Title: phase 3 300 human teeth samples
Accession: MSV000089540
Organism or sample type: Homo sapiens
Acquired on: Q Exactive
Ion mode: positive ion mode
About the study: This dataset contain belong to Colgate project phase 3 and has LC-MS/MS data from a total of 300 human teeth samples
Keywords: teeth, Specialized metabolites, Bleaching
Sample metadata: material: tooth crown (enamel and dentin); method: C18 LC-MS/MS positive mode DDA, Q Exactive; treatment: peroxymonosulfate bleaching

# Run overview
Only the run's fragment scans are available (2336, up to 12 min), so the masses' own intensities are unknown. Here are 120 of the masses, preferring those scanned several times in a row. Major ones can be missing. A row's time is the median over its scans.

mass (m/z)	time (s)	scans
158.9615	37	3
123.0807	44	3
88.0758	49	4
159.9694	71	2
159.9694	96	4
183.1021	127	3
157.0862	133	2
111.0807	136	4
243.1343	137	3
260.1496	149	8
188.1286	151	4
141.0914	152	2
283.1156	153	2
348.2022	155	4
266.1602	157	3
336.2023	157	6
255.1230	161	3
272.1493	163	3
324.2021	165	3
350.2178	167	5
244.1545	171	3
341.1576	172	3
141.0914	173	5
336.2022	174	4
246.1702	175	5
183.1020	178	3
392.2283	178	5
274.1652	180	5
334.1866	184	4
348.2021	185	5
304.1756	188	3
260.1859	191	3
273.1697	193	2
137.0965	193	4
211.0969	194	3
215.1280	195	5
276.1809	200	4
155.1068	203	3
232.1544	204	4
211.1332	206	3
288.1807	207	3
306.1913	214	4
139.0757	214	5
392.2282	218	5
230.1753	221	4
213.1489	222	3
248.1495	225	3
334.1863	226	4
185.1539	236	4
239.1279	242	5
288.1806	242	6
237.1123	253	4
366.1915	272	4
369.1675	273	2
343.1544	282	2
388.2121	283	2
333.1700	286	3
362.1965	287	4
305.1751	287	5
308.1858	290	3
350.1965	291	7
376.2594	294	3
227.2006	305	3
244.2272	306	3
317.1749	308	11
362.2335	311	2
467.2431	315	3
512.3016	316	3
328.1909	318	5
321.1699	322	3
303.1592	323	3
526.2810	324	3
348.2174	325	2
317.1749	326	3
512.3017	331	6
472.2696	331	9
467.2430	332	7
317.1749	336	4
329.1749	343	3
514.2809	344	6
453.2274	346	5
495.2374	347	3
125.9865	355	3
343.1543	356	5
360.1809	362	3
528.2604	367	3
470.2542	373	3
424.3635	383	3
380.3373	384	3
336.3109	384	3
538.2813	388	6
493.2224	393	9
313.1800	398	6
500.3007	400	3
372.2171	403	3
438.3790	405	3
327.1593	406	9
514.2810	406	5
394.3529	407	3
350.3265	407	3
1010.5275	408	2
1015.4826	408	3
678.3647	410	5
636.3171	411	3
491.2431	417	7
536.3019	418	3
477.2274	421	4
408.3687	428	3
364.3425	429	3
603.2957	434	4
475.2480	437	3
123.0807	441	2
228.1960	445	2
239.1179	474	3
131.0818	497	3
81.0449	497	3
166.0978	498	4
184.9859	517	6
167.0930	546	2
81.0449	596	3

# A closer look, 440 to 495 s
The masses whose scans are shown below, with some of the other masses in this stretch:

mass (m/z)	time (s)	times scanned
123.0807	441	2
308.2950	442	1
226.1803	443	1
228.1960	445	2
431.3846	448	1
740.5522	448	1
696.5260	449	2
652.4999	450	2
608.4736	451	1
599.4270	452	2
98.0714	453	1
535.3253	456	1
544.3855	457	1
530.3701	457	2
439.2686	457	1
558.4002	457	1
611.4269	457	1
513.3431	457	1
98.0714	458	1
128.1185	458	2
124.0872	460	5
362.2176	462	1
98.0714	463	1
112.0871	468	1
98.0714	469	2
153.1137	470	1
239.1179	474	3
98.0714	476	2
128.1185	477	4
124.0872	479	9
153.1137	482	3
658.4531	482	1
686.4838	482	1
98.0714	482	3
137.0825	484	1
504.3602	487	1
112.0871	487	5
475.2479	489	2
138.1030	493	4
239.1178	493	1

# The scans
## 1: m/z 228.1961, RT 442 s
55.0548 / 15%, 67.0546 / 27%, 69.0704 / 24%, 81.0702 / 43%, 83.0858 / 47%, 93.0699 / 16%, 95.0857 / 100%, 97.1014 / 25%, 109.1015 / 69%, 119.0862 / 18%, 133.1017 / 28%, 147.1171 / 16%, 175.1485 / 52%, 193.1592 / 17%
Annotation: Ion formula C13H26NO2+; adduct and structure open. Estimated probability 1.00.
Peak assignments: 55.0548 = C4H7+ | 67.0546 = C5H7+ | 69.0704 = C5H9+ | 81.0702 = C6H9+ | 83.0858 = C6H11+ | 93.0699 = C7H9+ | 95.0857 = C7H11+ | 97.1014 = C7H13+ | 109.1015 = C8H13+ | 119.0862 = C9H11+ | 133.1017 = C10H13+ | 147.1171 = C11H15+ | 175.1485 = C13H19+ (loss of 2 H2O + NH3) | 193.1592 = C13H21O+ (loss of H2O + NH3)

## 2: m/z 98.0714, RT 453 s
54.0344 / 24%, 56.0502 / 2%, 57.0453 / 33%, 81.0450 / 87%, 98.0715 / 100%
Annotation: Ion formula C4H8N3+; adduct and structure open. Estimated probability 1.00.
Peak assignments: 54.0344 = C3H4N+ (loss of CH4N2) | 57.0453 = C2H5N2+ (loss of C2H3N) | 81.0450 = C4H5N2+ (loss of NH3) | 98.0715 = precursor

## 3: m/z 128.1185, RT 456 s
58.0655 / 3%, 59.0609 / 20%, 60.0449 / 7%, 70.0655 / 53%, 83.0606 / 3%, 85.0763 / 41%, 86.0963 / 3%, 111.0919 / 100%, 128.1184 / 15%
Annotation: Ion formula C6H14N3+; adduct and structure open. Estimated probability 1.00.
Peak assignments: 59.0609 = C2H7N2+ (loss of C4H7N) | 70.0655 = C4H8N+ (loss of C2H6N2) | 85.0763 = C4H9N2+ (loss of C2H5N) | 111.0919 = C6H11N2+ (loss of NH3) | 128.1184 = precursor
Possible structures for C6H13N3 [M+H]+ (probability): 2-(2-methyl-4,5-dihydroimidazol-1-yl)ethanamine, CC1=NCCN1CCN: 10% | other: 90%

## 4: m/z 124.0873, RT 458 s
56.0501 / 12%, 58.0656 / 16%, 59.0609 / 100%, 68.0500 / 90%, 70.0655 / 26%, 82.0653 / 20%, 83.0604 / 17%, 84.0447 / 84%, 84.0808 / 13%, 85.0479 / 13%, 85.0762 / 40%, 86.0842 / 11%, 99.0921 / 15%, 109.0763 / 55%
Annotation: Ion formula C6H10N3+; adduct and structure open. Estimated probability 0.94.
Peak assignments: 56.0501 = C3H6N+ (loss of C3H4N2) | 58.0656 = C3H8N+ (loss of C3H2N2) | 59.0609 = C2H7N2+ (loss of C4H3N) | 68.0500 = C4H6N+ (loss of C2H4N2) | 70.0655 = C4H8N+ (loss of C2H2N2) | 82.0653 = C5H8N+ (loss of CH2N2) | 83.0604 = C4H7N2+ (loss of C2H3N) | 84.0808 = C5H10N+ (loss of CN2) | 85.0762 = C4H9N2+ (loss of C2HN)

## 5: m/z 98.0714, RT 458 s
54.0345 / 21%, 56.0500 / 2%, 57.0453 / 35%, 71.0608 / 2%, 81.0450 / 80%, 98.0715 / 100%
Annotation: Ion formula C4H8N3+; adduct and structure open. Estimated probability 1.00.
Peak assignments: 54.0345 = C3H4N+ (loss of CH4N2) | 57.0453 = C2H5N2+ (loss of C2H3N) | 81.0450 = C4H5N2+ (loss of NH3) | 98.0715 = precursor

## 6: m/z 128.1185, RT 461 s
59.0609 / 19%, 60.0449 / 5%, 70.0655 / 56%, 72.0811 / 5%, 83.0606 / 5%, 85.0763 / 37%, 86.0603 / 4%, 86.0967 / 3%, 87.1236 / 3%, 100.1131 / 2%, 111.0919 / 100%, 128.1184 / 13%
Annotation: Ion formula C6H14N3+; adduct and structure open. Estimated probability 1.00.
Peak assignments: 59.0609 = C2H7N2+ (loss of C4H7N) | 70.0655 = C4H8N+ (loss of C2H6N2) | 72.0811 = C4H10N+ (loss of C2H4N2) | 83.0606 = C4H7N2+ (loss of C2H7N) | 85.0763 = C4H9N2+ (loss of C2H5N) | 111.0919 = C6H11N2+ (loss of NH3) | 128.1184 = precursor
Possible structures for C6H13N3 [M+H]+ (probability): 2-(2-methyl-4,5-dihydroimidazol-1-yl)ethanamine, CC1=NCCN1CCN: 10% | other: 90%

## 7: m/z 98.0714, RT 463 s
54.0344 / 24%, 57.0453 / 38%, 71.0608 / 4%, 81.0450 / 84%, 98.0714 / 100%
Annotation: Ion formula C4H8N3+; adduct and structure open. Estimated probability 1.00.
Peak assignments: 54.0344 = C3H4N+ (loss of CH4N2) | 57.0453 = C2H5N2+ (loss of C2H3N) | 71.0608 = C3H7N2+ (loss of HCN) | 81.0450 = C4H5N2+ (loss of NH3) | 98.0714 = precursor

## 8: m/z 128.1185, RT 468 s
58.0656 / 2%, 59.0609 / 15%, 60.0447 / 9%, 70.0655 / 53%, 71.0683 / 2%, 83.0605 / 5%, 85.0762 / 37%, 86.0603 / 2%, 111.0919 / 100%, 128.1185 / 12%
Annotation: Ion formula C6H14N3+; adduct and structure open. Estimated probability 1.00.
Peak assignments: 59.0609 = C2H7N2+ (loss of C4H7N) | 70.0655 = C4H8N+ (loss of C2H6N2) | 83.0605 = C4H7N2+ (loss of C2H7N) | 85.0762 = C4H9N2+ (loss of C2H5N) | 111.0919 = C6H11N2+ (loss of NH3) | 128.1185 = precursor
Possible structures for C6H13N3 [M+H]+ (probability): 2-(2-methyl-4,5-dihydroimidazol-1-yl)ethanamine, CC1=NCCN1CCN: 10% | other: 90%

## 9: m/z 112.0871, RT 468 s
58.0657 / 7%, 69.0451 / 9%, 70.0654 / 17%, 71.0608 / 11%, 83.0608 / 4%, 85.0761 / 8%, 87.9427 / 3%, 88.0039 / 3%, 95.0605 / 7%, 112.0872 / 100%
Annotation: Ion formula C5H10N3+; adduct and structure open. Estimated probability 1.00.
Peak assignments: 58.0657 = C3H8N+ (loss of C2H2N2) | 69.0451 = C3H5N2+ (loss of C2H5N) | 70.0654 = C4H8N+ (loss of CH2N2) | 71.0608 = C3H7N2+ (loss of C2H3N) | 83.0608 = C4H7N2+ (loss of CH3N) | 85.0761 = C4H9N2+ (loss of HCN) | 95.0605 = C5H7N2+ (loss of NH3) | 112.0872 = precursor

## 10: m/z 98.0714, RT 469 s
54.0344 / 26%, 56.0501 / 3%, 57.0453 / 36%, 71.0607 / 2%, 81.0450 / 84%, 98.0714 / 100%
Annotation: Ion formula C4H8N3+; adduct and structure open. Estimated probability 1.00.
Peak assignments: 54.0344 = C3H4N+ (loss of CH4N2) | 57.0453 = C2H5N2+ (loss of C2H3N) | 81.0450 = C4H5N2+ (loss of NH3) | 98.0714 = precursor

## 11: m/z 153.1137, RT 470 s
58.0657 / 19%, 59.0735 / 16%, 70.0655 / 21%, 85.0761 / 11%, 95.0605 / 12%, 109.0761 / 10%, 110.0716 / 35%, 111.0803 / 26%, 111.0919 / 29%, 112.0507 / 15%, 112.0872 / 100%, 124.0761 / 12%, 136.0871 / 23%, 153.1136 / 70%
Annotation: Ion formula C7H13N4+; adduct and structure open. Estimated probability 1.00.
Peak assignments: 58.0657 = C3H8N+ (loss of C4H5N3) | 70.0655 = C4H8N+ (loss of C3H5N3) | 85.0761 = C4H9N2+ (loss of C3H4N2) | 95.0605 = C5H7N2+ (loss of C2H6N2) | 109.0761 = C6H9N2+ (loss of CH4N2) | 110.0716 = C5H8N3+ (loss of C2H5N) | 111.0919 = C6H11N2+ (loss of CH2N2) | 112.0872 = C5H10N3+ (loss of C2H3N) | 136.0871 = C7H10N3+ (loss of NH3) | 153.1136 = precursor

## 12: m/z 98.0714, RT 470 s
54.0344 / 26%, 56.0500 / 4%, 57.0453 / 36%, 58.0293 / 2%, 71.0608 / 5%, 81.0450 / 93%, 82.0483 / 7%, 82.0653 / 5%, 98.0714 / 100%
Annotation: Ion formula C4H8N3+; adduct and structure open. Estimated probability 1.00.
Peak assignments: 54.0344 = C3H4N+ (loss of CH4N2) | 56.0500 = C3H6N+ (loss of CH2N2) | 57.0453 = C2H5N2+ (loss of C2H3N) | 71.0608 = C3H7N2+ (loss of HCN) | 81.0450 = C4H5N2+ (loss of NH3) | 98.0714 = precursor

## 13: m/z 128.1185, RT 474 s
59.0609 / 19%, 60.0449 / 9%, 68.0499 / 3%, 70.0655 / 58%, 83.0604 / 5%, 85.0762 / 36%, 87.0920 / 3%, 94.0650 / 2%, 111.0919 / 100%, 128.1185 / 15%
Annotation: Ion formula C6H14N3+; adduct and structure open. Estimated probability 1.00.
Peak assignments: 59.0609 = C2H7N2+ (loss of C4H7N) | 70.0655 = C4H8N+ (loss of C2H6N2) | 83.0604 = C4H7N2+ (loss of C2H7N) | 85.0762 = C4H9N2+ (loss of C2H5N) | 111.0919 = C6H11N2+ (loss of NH3) | 128.1185 = precursor
Possible structures for C6H13N3 [M+H]+ (probability): 2-(2-methyl-4,5-dihydroimidazol-1-yl)ethanamine, CC1=NCCN1CCN: 10% | other: 90%

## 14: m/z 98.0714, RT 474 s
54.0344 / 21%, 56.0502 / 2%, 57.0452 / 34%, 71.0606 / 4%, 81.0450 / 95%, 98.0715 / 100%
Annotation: Ion formula C4H8N3+; adduct and structure open. Estimated probability 1.00.
Peak assignments: 54.0344 = C3H4N+ (loss of CH4N2) | 57.0452 = C2H5N2+ (loss of C2H3N) | 71.0606 = C3H7N2+ (loss of HCN) | 81.0450 = C4H5N2+ (loss of NH3) | 98.0715 = precursor

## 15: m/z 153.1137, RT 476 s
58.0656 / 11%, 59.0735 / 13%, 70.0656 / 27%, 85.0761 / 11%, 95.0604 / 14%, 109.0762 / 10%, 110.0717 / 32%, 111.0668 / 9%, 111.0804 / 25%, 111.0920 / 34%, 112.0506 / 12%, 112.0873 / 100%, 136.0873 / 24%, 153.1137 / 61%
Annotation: Ion formula C7H13N4+; adduct and structure open. Estimated probability 1.00.
Peak assignments: 58.0656 = C3H8N+ (loss of C4H5N3) | 70.0656 = C4H8N+ (loss of C3H5N3) | 85.0761 = C4H9N2+ (loss of C3H4N2) | 95.0604 = C5H7N2+ (loss of C2H6N2) | 109.0762 = C6H9N2+ (loss of CH4N2) | 110.0717 = C5H8N3+ (loss of C2H5N) | 111.0668 = C4H7N4+ (loss of C3H6) | 111.0920 = C6H11N2+ (loss of CH2N2) | 112.0873 = C5H10N3+ (loss of C2H3N) | 136.0873 = C7H10N3+ (loss of NH3) | 153.1137 = precursor

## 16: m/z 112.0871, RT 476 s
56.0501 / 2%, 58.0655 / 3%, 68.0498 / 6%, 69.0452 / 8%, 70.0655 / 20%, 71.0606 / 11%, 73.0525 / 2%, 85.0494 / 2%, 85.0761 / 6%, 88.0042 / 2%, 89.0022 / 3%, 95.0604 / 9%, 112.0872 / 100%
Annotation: Ion formula C5H10N3+; adduct and structure open. Estimated probability 1.00.
Peak assignments: 56.0501 = C3H6N+ (loss of C2H4N2) | 58.0655 = C3H8N+ (loss of C2H2N2) | 68.0498 = C4H6N+ (loss of CH4N2) | 69.0452 = C3H5N2+ (loss of C2H5N) | 70.0655 = C4H8N+ (loss of CH2N2) | 71.0606 = C3H7N2+ (loss of C2H3N) | 85.0761 = C4H9N2+ (loss of HCN) | 95.0604 = C5H7N2+ (loss of NH3) | 112.0872 = precursor

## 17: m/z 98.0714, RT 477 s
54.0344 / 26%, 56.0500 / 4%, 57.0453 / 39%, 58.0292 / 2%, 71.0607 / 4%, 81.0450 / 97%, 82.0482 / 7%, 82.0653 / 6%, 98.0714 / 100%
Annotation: Ion formula C4H8N3+; adduct and structure open. Estimated probability 1.00.
Peak assignments: 54.0344 = C3H4N+ (loss of CH4N2) | 56.0500 = C3H6N+ (loss of CH2N2) | 57.0453 = C2H5N2+ (loss of C2H3N) | 71.0607 = C3H7N2+ (loss of HCN) | 81.0450 = C4H5N2+ (loss of NH3) | 98.0714 = precursor

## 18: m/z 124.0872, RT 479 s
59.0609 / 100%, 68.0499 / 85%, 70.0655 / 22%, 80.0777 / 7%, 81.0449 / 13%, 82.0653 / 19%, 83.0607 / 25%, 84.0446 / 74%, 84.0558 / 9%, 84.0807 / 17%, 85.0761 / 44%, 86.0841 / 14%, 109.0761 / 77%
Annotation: Ion formula C6H10N3+; adduct and structure open. Estimated probability 0.94.
Peak assignments: 59.0609 = C2H7N2+ (loss of C4H3N) | 68.0499 = C4H6N+ (loss of C2H4N2) | 70.0655 = C4H8N+ (loss of C2H2N2) | 81.0449 = C4H5N2+ (loss of C2H5N) | 82.0653 = C5H8N+ (loss of CH2N2) | 83.0607 = C4H7N2+ (loss of C2H3N) | 84.0558 = C3H6N3+ (loss of C3H4) | 84.0807 = C5H10N+ (loss of CN2) | 85.0761 = C4H9N2+ (loss of C2HN)

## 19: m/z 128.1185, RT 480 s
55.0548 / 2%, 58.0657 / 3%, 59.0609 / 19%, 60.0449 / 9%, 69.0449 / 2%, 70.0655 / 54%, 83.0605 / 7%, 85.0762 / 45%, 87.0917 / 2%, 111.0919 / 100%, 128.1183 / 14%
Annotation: Ion formula C6H14N3+; adduct and structure open. Estimated probability 1.00.
Peak assignments: 59.0609 = C2H7N2+ (loss of C4H7N) | 70.0655 = C4H8N+ (loss of C2H6N2) | 83.0605 = C4H7N2+ (loss of C2H7N) | 85.0762 = C4H9N2+ (loss of C2H5N) | 111.0919 = C6H11N2+ (loss of NH3) | 128.1183 = precursor
Possible structures for C6H13N3 [M+H]+ (probability): 2-(2-methyl-4,5-dihydroimidazol-1-yl)ethanamine, CC1=NCCN1CCN: 10% | other: 90%

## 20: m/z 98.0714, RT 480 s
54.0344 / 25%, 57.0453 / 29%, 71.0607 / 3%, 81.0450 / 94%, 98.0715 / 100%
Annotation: Ion formula C4H8N3+; adduct and structure open. Estimated probability 1.00.
Peak assignments: 54.0344 = C3H4N+ (loss of CH4N2) | 57.0453 = C2H5N2+ (loss of C2H3N) | 81.0450 = C4H5N2+ (loss of NH3) | 98.0715 = precursor

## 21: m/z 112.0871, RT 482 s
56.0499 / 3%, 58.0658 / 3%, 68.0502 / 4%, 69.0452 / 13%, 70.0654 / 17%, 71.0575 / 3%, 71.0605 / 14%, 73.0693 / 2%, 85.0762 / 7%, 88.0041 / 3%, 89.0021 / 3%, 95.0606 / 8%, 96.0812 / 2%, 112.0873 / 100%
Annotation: Ion formula C5H10N3+; adduct and structure open. Estimated probability 1.00.
Peak assignments: 56.0499 = C3H6N+ (loss of C2H4N2) | 58.0658 = C3H8N+ (loss of C2H2N2) | 68.0502 = C4H6N+ (loss of CH4N2) | 69.0452 = C3H5N2+ (loss of C2H5N) | 70.0654 = C4H8N+ (loss of CH2N2) | 71.0605 = C3H7N2+ (loss of C2H3N) | 85.0762 = C4H9N2+ (loss of HCN) | 95.0606 = C5H7N2+ (loss of NH3) | 112.0873 = precursor

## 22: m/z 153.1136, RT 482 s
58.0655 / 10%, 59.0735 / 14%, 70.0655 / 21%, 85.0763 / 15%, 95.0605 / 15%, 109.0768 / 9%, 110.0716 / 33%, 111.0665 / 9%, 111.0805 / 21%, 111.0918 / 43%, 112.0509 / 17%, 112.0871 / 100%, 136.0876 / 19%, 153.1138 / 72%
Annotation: Ion formula C7H13N4+; adduct and structure open. Estimated probability 1.00.
Peak assignments: 58.0655 = C3H8N+ (loss of C4H5N3) | 70.0655 = C4H8N+ (loss of C3H5N3) | 85.0763 = C4H9N2+ (loss of C3H4N2) | 95.0605 = C5H7N2+ (loss of C2H6N2) | 109.0768 = C6H9N2+ (loss of CH4N2) | 110.0716 = C5H8N3+ (loss of C2H5N) | 111.0665 = C4H7N4+ (loss of C3H6) | 111.0918 = C6H11N2+ (loss of CH2N2) | 112.0871 = C5H10N3+ (loss of C2H3N) | 136.0876 = C7H10N3+ (loss of NH3) | 153.1138 = precursor

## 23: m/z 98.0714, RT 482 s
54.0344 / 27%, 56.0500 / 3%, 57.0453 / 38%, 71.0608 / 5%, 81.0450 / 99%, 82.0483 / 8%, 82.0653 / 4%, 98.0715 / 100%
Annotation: Ion formula C4H8N3+; adduct and structure open. Estimated probability 1.00.
Peak assignments: 54.0344 = C3H4N+ (loss of CH4N2) | 57.0453 = C2H5N2+ (loss of C2H3N) | 71.0608 = C3H7N2+ (loss of HCN) | 81.0450 = C4H5N2+ (loss of NH3) | 98.0715 = precursor

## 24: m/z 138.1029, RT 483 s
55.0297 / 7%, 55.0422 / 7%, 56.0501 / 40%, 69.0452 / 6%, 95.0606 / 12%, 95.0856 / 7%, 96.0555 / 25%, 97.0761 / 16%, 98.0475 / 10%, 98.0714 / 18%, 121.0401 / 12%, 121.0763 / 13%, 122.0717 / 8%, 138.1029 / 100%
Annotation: Ion formula C7H12N3+; adduct and structure open. Estimated probability 0.99.
Peak assignments: 55.0297 = C2H3N2+ (loss of C5H9N) | 56.0501 = C3H6N+ (loss of C4H6N2) | 69.0452 = C3H5N2+ (loss of C4H7N) | 95.0606 = C5H7N2+ (loss of C2H5N) | 96.0555 = C4H6N3+ (loss of C3H6) | 97.0761 = C5H9N2+ (loss of C2H3N) | 98.0714 = C4H8N3+ (loss of C3H4) | 121.0763 = C7H9N2+ (loss of NH3) | 122.0717 = C6H8N3+ (loss of CH4) | 138.1029 = precursor

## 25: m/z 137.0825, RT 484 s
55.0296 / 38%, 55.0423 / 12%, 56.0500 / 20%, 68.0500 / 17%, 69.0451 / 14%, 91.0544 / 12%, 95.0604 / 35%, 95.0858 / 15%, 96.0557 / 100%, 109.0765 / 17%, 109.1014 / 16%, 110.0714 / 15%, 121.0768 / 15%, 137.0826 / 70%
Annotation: Ion formula C6H9N4+; adduct and structure open. Estimated probability 0.99.
Peak assignments: 55.0296 = C2H3N2+ (loss of C4H6N2) | 56.0500 = C3H6N+ (loss of C3H3N3) | 68.0500 = C4H6N+ (loss of C2H3N3) | 69.0451 = C3H5N2+ (loss of C3H4N2) | 95.0604 = C5H7N2+ (loss of CH2N2) | 96.0557 = C4H6N3+ (loss of C2H3N) | 110.0714 = C5H8N3+ (loss of HCN) | 137.0826 = precursor

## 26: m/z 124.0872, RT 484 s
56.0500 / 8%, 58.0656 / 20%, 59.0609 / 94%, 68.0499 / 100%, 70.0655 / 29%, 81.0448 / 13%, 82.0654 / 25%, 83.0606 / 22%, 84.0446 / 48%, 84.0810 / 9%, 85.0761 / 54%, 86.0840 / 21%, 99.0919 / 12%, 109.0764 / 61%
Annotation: Ion formula C6H10N3+; adduct and structure open. Estimated probability 0.94.
Peak assignments: 56.0500 = C3H6N+ (loss of C3H4N2) | 58.0656 = C3H8N+ (loss of C3H2N2) | 59.0609 = C2H7N2+ (loss of C4H3N) | 68.0499 = C4H6N+ (loss of C2H4N2) | 70.0655 = C4H8N+ (loss of C2H2N2) | 81.0448 = C4H5N2+ (loss of C2H5N) | 82.0654 = C5H8N+ (loss of CH2N2) | 83.0606 = C4H7N2+ (loss of C2H3N) | 84.0810 = C5H10N+ (loss of CN2) | 85.0761 = C4H9N2+ (loss of C2HN)

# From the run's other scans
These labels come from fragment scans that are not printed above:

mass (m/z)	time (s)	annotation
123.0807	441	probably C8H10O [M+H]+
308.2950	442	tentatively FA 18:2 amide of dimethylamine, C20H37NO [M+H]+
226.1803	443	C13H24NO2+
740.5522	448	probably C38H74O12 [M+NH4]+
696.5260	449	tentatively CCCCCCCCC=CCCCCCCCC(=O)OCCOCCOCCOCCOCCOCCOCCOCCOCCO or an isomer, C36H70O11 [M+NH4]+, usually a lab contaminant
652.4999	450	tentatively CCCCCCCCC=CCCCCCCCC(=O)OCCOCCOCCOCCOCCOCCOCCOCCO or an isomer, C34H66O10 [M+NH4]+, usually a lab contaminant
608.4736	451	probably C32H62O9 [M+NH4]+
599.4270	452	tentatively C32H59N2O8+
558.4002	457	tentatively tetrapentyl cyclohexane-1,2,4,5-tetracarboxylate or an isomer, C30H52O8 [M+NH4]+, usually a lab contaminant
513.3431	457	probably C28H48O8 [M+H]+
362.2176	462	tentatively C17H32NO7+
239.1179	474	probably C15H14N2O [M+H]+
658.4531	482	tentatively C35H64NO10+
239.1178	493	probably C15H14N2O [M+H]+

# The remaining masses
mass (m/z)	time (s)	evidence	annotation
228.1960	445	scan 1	C13H26NO2+
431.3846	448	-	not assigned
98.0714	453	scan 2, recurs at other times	C4H8N3+ (perhaps background, or a peak's tail)
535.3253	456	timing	probably [M+Na]+ of the molecule that gives 513.3431 (C28H48O8)
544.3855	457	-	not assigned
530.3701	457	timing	probably [M+NH4]+ of the molecule that gives 513.3431 (C28H48O8)
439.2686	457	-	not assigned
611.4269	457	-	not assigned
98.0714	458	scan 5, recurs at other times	C4H8N3+ (perhaps background, or a peak's tail)
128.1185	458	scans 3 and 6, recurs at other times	C6H14N3+ (perhaps background, or a peak's tail)
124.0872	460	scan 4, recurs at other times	C6H10N3+ (perhaps background, or a peak's tail)
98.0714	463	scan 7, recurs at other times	C4H8N3+ (perhaps background, or a peak's tail)
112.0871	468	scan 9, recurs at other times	C5H10N3+ (perhaps background, or a peak's tail)
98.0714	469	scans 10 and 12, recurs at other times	C4H8N3+ (perhaps background, or a peak's tail)
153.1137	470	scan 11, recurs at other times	C7H13N4+ (perhaps background, or a peak's tail)
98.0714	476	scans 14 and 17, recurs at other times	C4H8N3+ (perhaps background, or a peak's tail)
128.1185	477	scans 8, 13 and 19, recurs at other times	C6H14N3+ (perhaps background, or a peak's tail)
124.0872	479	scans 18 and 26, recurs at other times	C6H10N3+ (perhaps background, or a peak's tail)
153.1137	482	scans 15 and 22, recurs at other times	C7H13N4+ (perhaps background, or a peak's tail)
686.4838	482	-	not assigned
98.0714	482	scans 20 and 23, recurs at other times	C4H8N3+ (perhaps background, or a peak's tail)
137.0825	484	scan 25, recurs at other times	C6H9N4+ (perhaps background, or a peak's tail)
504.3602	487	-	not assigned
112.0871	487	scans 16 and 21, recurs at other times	C5H10N3+ (perhaps background, or a peak's tail)
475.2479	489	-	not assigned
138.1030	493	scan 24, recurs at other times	C7H12N3+ (perhaps background, or a peak's tail)

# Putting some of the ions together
- At 457 s, 3 masses probably come from one molecule, C28H48O8: 513.3431 [M+H]+, 535.3253 [M+Na]+ and 530.3701 [M+NH4]+.